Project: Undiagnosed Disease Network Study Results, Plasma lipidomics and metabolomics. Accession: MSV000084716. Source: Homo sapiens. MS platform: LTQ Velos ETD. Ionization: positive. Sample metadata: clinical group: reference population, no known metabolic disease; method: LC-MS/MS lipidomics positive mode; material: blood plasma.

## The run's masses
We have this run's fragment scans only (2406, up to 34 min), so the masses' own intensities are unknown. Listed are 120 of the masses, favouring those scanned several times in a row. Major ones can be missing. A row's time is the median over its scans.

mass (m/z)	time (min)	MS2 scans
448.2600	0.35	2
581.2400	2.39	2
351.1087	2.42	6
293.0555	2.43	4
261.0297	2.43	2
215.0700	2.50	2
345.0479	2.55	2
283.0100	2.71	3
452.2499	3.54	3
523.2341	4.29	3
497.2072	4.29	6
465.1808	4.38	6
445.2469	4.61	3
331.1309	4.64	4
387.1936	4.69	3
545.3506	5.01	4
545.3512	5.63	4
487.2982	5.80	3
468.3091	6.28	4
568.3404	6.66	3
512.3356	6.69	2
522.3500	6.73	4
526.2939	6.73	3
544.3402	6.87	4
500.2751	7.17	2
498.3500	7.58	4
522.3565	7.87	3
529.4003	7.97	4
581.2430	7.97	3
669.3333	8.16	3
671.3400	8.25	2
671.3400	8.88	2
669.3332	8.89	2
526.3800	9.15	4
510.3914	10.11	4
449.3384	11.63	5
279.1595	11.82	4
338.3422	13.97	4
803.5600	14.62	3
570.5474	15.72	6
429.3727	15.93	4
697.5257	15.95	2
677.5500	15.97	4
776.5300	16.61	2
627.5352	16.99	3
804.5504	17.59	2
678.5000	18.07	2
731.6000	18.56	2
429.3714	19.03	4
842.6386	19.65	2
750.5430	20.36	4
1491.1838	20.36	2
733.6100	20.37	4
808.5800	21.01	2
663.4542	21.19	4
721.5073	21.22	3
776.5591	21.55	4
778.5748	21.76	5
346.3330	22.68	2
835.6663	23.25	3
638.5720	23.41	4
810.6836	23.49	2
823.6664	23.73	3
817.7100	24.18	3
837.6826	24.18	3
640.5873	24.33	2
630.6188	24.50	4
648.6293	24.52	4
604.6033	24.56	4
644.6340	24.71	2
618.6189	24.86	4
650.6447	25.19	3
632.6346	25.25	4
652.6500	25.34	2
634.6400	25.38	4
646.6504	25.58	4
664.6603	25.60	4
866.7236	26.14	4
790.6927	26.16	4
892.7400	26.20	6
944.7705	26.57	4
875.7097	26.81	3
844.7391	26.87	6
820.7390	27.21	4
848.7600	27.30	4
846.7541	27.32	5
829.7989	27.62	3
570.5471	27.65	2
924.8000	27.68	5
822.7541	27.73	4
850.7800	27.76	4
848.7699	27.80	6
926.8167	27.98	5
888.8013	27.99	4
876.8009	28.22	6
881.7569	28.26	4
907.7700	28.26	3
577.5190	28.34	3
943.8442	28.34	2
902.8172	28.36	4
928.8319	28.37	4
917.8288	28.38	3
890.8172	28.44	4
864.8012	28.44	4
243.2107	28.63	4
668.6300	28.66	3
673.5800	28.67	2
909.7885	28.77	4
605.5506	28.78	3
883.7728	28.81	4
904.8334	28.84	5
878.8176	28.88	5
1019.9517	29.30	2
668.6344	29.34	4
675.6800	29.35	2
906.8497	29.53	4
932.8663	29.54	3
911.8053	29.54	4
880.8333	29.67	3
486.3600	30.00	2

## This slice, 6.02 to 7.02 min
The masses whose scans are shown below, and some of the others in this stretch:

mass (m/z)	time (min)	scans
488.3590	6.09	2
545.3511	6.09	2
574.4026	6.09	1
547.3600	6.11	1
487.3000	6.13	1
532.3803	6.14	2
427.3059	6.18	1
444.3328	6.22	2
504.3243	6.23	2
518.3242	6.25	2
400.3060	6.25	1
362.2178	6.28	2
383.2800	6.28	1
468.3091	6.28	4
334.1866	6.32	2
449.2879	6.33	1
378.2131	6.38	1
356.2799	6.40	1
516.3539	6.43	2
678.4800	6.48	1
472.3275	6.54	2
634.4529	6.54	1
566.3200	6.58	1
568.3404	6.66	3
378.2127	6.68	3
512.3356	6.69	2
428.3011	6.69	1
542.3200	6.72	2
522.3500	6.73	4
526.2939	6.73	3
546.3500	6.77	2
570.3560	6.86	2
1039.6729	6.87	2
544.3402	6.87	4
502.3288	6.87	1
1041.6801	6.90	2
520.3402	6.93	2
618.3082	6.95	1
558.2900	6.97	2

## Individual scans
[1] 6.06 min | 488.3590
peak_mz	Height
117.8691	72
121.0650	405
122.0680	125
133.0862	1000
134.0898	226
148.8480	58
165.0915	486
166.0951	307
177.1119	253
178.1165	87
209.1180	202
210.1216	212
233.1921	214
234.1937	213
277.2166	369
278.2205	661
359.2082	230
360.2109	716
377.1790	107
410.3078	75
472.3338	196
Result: Tentatively CC(C)(C)CC(C)(C)c1ccc(OCCOCCOCCOCCOCCOCCO)cc1 (C26H46O7, [M+NH4]+).

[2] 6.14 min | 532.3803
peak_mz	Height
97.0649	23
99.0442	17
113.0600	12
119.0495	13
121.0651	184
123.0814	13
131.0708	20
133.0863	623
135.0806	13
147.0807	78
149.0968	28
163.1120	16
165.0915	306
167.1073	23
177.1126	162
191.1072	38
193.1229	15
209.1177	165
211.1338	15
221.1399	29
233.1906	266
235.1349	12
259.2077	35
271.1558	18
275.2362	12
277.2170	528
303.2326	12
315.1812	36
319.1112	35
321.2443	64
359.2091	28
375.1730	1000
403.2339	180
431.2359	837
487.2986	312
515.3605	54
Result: By mass alone: 133.0863 C6H13O3+, 121.0651 C8H9O+. Possible markers: 133.0863 (polyethylene glycol unit).

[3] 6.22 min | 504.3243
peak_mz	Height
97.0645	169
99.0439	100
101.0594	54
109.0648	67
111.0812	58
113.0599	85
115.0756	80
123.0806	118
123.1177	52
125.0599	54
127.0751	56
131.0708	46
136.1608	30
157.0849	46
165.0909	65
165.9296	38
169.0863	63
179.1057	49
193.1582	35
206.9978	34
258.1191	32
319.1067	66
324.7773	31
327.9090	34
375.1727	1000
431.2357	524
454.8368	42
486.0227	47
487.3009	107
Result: Best ion formula, uncertain: C29H47NO4P+. (p = 0.59).
Peaks: 431.2357 C25H36O4P+ (C4H11N lost); 375.1727 C21H28O4P+; 123.1177 C9H15+; 123.0806 C8H11O+; 111.0812 C7H11O+; 109.0648 C7H9O+; 97.0645 C6H9O+
Possible structures for C29H43O4P [M+NH4]+ (probability): 47% CC(C)(C)c1cc2c(c(C(C)(C)C)c1)OP(=O)(O)Oc1c(cc(C(C)(C)C)cc1C(C)(C)C)C2; 53% not listed

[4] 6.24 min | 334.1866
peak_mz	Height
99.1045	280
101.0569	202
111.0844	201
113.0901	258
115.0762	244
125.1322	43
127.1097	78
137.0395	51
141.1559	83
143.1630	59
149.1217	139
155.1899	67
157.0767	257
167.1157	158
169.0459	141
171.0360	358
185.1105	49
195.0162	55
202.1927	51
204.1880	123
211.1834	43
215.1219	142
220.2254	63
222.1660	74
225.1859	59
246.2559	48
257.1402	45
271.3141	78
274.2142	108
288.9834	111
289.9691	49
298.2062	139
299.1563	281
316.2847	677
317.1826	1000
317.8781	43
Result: Best ion formula, uncertain: C15H28NO7+. A better scan would help confirm this.

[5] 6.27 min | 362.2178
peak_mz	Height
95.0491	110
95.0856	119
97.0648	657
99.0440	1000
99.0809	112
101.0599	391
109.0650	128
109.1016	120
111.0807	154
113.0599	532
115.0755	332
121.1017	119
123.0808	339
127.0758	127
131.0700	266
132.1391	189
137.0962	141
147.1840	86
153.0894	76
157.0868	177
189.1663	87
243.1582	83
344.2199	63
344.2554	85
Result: Likely formula C17H28O7 ([M+NH4]+, ion C17H32NO7+). (p = 0.79).
Peaks: 243.1582 C13H23O4+; 157.0868 C8H13O3+; 137.0962 C9H13O+; 131.0700 C6H11O3+; 127.0758 C7H11O2+; 123.0808 C8H11O+; 121.1017 C9H13+; 115.0755 C6H11O2+; 113.0599 C6H9O2+; 111.0807 C7H11O+; 109.1016 C8H13+; 109.0650 C7H9O+; 101.0599 C5H9O2+; 99.0809 C6H11O+; 99.0440 C5H7O2+; 97.0648 C6H9O+; 95.0856 C7H11+; 95.0491 C6H7O+

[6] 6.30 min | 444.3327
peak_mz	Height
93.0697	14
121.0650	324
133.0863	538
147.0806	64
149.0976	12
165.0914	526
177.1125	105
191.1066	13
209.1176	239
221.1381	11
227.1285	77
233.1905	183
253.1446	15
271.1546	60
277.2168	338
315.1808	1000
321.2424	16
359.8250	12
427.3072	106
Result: Likely CC(C)(C)CC(C)(C)c1ccc(OCCOCCOCCOCCOCCO)cc1 (C24H42O6, [M+NH4]+). (p = 0.71). Likely class: Benzene and substituted derivatives.
Peaks: 427.3072 C24H43O6+ (NH3 lost); 315.1808 C16H27O6+ (piece *c1ccc(OCCOCCOCCOCCOCCO)cc1); 271.1546 C14H23O5+; 233.1905 C16H25O+ (piece *CCOc1ccc(C(C)(C)CC(C)(C)C)cc1); 227.1285 C12H19O4+; 209.1176 C12H17O3+; 165.0914 C10H13O2+; 147.0806 C10H11O+; 121.0650 C8H9O+
Possible structures for C24H42O6 [M+NH4]+ (probability): 71% CC(C)(C)CC(C)(C)c1ccc(OCCOCCOCCOCCOCCO)cc1; 4% CCCCCC(C)(C)c1ccc(OCCOCCOCCOCCOCCO)cc1; 25% not listed

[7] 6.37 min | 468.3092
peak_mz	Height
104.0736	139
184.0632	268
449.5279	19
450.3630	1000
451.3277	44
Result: Composition C22H47NO7P+; not identified further. A better scan would help confirm this. Some main peaks are unassigned, so the spectrum may be mixed.

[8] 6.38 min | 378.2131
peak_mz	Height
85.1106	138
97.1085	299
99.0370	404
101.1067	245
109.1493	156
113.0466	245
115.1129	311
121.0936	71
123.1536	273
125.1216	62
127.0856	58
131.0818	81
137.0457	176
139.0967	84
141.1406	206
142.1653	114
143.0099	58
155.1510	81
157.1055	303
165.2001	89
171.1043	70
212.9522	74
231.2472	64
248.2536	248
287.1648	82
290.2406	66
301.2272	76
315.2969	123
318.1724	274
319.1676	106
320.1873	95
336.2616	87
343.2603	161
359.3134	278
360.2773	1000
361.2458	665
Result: By mass alone: 131.0818 C5H11N2O2+, 101.1067 C5H13N2+.

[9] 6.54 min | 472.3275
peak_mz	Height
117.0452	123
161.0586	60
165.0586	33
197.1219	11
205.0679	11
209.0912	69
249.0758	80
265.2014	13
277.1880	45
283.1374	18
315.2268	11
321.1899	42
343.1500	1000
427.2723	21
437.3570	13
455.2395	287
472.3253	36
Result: Composition C25H46NO7+; not identified further. A better scan would help confirm this. Some main peaks are unassigned, so the spectrum may be mixed.

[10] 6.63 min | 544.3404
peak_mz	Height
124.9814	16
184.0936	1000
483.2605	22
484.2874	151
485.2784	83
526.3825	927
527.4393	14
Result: Best ion formula, uncertain: C28H51NO7P+. A better scan would help confirm this. Some main peaks are unassigned, so the spectrum may be mixed.

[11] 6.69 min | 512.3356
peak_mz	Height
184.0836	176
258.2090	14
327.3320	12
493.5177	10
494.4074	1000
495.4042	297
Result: Composition C24H51NO8P+; not identified further. A better scan would help confirm this. Some main peaks are unassigned, so the spectrum may be mixed.

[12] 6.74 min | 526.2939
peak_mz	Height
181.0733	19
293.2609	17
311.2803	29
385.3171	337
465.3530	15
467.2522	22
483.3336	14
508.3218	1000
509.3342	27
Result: Composition C27H45NO7P+; not identified further. A better scan would help confirm this.

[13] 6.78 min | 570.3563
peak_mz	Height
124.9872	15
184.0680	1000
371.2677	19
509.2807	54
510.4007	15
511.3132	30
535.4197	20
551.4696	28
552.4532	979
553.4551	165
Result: Composition C30H53NO7P+; not identified further. A better scan would help confirm this. Some main peaks are unassigned, so the spectrum may be mixed.

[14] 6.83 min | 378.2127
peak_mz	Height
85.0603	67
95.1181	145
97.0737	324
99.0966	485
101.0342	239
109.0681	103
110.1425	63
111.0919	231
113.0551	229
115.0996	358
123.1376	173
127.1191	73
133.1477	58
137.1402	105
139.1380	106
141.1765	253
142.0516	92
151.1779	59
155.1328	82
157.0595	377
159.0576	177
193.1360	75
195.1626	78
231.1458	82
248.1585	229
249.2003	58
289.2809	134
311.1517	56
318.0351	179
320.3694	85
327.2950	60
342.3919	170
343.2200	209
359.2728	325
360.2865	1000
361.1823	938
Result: Best ion formula, uncertain: C17H32NO8+. A better scan would help confirm this.

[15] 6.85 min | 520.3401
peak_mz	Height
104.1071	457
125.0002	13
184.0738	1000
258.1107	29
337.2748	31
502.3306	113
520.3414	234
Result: Level 3: LPC 18:2 | C26H50NO7P | [M+H]+. Double-bond position and branching are not determined.
Peaks: 520.3414 C26H51NO7P+ precursor; 502.3306 C26H49NO6P+ (H2O lost); 184.0738 C5H15NO4P+; 104.1071 C5H14NO+

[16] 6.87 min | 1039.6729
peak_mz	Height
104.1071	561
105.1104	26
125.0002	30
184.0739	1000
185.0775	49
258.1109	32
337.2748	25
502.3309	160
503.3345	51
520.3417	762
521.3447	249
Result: Appears at about the same time as scan 15, and together they fit one molecule, C26H50NO7P, as [M+H]+ there and [2M+H]+ here. The ion is then C52H101N2O14P2+.
Peaks: 184.0739 C5H15NO4P+; 104.1071 C5H14NO+

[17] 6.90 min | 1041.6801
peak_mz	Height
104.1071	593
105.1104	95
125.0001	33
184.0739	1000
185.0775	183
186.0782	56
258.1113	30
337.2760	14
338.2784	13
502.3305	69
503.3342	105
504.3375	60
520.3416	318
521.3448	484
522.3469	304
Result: Best ion formula, uncertain: C52H101N2O14P2+. The selected precursor is its M+2 isotope peak. (p = 0.80)

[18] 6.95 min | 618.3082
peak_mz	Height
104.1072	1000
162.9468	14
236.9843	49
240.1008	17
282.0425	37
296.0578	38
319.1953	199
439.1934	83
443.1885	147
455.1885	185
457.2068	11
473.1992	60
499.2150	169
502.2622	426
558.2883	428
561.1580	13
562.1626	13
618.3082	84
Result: Precursor loses C2H4O2 to 558.2883. By mass alone: 104.1072 C5H14NO+. Possible markers: 104.1072 (choline). Ranked ion formulas (unconfirmed): C33H48NO8S+ 0.09.

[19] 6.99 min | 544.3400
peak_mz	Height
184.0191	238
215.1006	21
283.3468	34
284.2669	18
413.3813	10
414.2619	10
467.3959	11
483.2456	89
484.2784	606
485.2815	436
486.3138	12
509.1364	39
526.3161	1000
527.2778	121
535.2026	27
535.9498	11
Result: Composition C28H51NO7P+; not identified further. A better scan would help confirm this. Some main peaks are unassigned, so the spectrum may be mixed.

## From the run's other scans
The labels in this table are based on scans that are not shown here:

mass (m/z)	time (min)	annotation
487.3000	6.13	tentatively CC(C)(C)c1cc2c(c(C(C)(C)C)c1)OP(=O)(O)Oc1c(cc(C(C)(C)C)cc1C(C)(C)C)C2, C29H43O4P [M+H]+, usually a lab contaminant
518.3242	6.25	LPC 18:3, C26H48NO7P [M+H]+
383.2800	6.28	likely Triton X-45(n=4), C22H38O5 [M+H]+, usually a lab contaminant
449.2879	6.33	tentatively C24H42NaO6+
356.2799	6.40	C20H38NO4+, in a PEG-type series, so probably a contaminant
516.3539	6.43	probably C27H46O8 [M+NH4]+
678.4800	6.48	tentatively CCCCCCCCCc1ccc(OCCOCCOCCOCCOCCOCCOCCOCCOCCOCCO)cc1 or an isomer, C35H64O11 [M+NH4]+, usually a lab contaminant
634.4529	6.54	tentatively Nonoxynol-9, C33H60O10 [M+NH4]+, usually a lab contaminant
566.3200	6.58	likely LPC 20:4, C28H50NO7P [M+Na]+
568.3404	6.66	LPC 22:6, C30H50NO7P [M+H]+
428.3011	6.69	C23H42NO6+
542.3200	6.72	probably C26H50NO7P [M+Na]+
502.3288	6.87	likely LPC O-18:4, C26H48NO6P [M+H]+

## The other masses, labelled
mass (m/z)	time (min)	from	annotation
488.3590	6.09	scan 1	tentatively CC(C)(C)CC(C)(C)c1ccc(OCCOCCOCCOCCOCCOCCO)cc1, C26H46O7 [M+NH4]+, usually a lab contaminant
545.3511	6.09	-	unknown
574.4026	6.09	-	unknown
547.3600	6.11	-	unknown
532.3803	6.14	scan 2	unknown
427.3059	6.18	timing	probably [M+H]+ of the molecule that gives 444.3328 (likely CC(C)(C)CC(C)(C)c1ccc(OCCOCCOCCOCCOCCO)cc1), usually a lab contaminant
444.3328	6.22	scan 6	likely CC(C)(C)CC(C)(C)c1ccc(OCCOCCOCCOCCOCCO)cc1, C24H42O6 [M+NH4]+, usually a lab contaminant
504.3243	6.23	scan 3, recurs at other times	tentatively C29H47NO4P+ (perhaps background, or a peak's tail)
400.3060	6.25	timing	probably [M+NH4]+ of the molecule that gives 383.2800 (likely Triton X-45(n=4)), usually a lab contaminant
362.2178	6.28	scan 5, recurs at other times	probably C17H28O7 [M+NH4]+ (perhaps background, or a peak's tail)
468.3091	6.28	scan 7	probably C22H47NO7P+ (the spectrum may be mixed)
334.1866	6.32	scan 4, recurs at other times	tentatively C15H28NO7+ (perhaps background, or a peak's tail)
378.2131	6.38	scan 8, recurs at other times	unknown (perhaps background, or a peak's tail)
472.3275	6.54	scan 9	probably C25H46NO7+ (the spectrum may be mixed)
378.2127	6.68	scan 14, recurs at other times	tentatively C17H32NO8+ (perhaps background, or a peak's tail)
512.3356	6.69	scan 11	probably C24H51NO8P+ (the spectrum may be mixed)
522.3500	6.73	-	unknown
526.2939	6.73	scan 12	probably C27H45NO7P+
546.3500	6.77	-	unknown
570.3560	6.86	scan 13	probably C30H53NO7P+ (the spectrum may be mixed)
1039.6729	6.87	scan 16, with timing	probably [2M+H]+ of the molecule that gives 520.3402 (LPC 18:2)
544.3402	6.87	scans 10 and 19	tentatively C28H51NO7P+ (the spectrum may be mixed)
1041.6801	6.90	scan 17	perhaps an isotope peak of C52H101N2O14P2+
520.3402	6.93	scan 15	LPC 18:2, C26H50NO7P [M+H]+
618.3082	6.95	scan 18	unknown
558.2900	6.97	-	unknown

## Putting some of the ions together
- At 6.22 min, 2 masses probably come from one molecule, likely CC(C)(C)CC(C)(C)c1ccc(OCCOCCOCCOCCOCCO)cc1 (C24H42O6), usually a lab contaminant: 444.3328 [M+NH4]+ and 427.3059 [M+H]+.
- At 6.28 min, 2 masses probably come from one molecule, likely Triton X-45(n=4) (C22H38O5), usually a lab contaminant: 383.2800 [M+H]+ and 400.3060 [M+NH4]+.
- At 6.93 min, 2 masses probably come from one molecule, LPC 18:2 (C26H50NO7P): 520.3402 [M+H]+ and 1039.6729 [2M+H]+.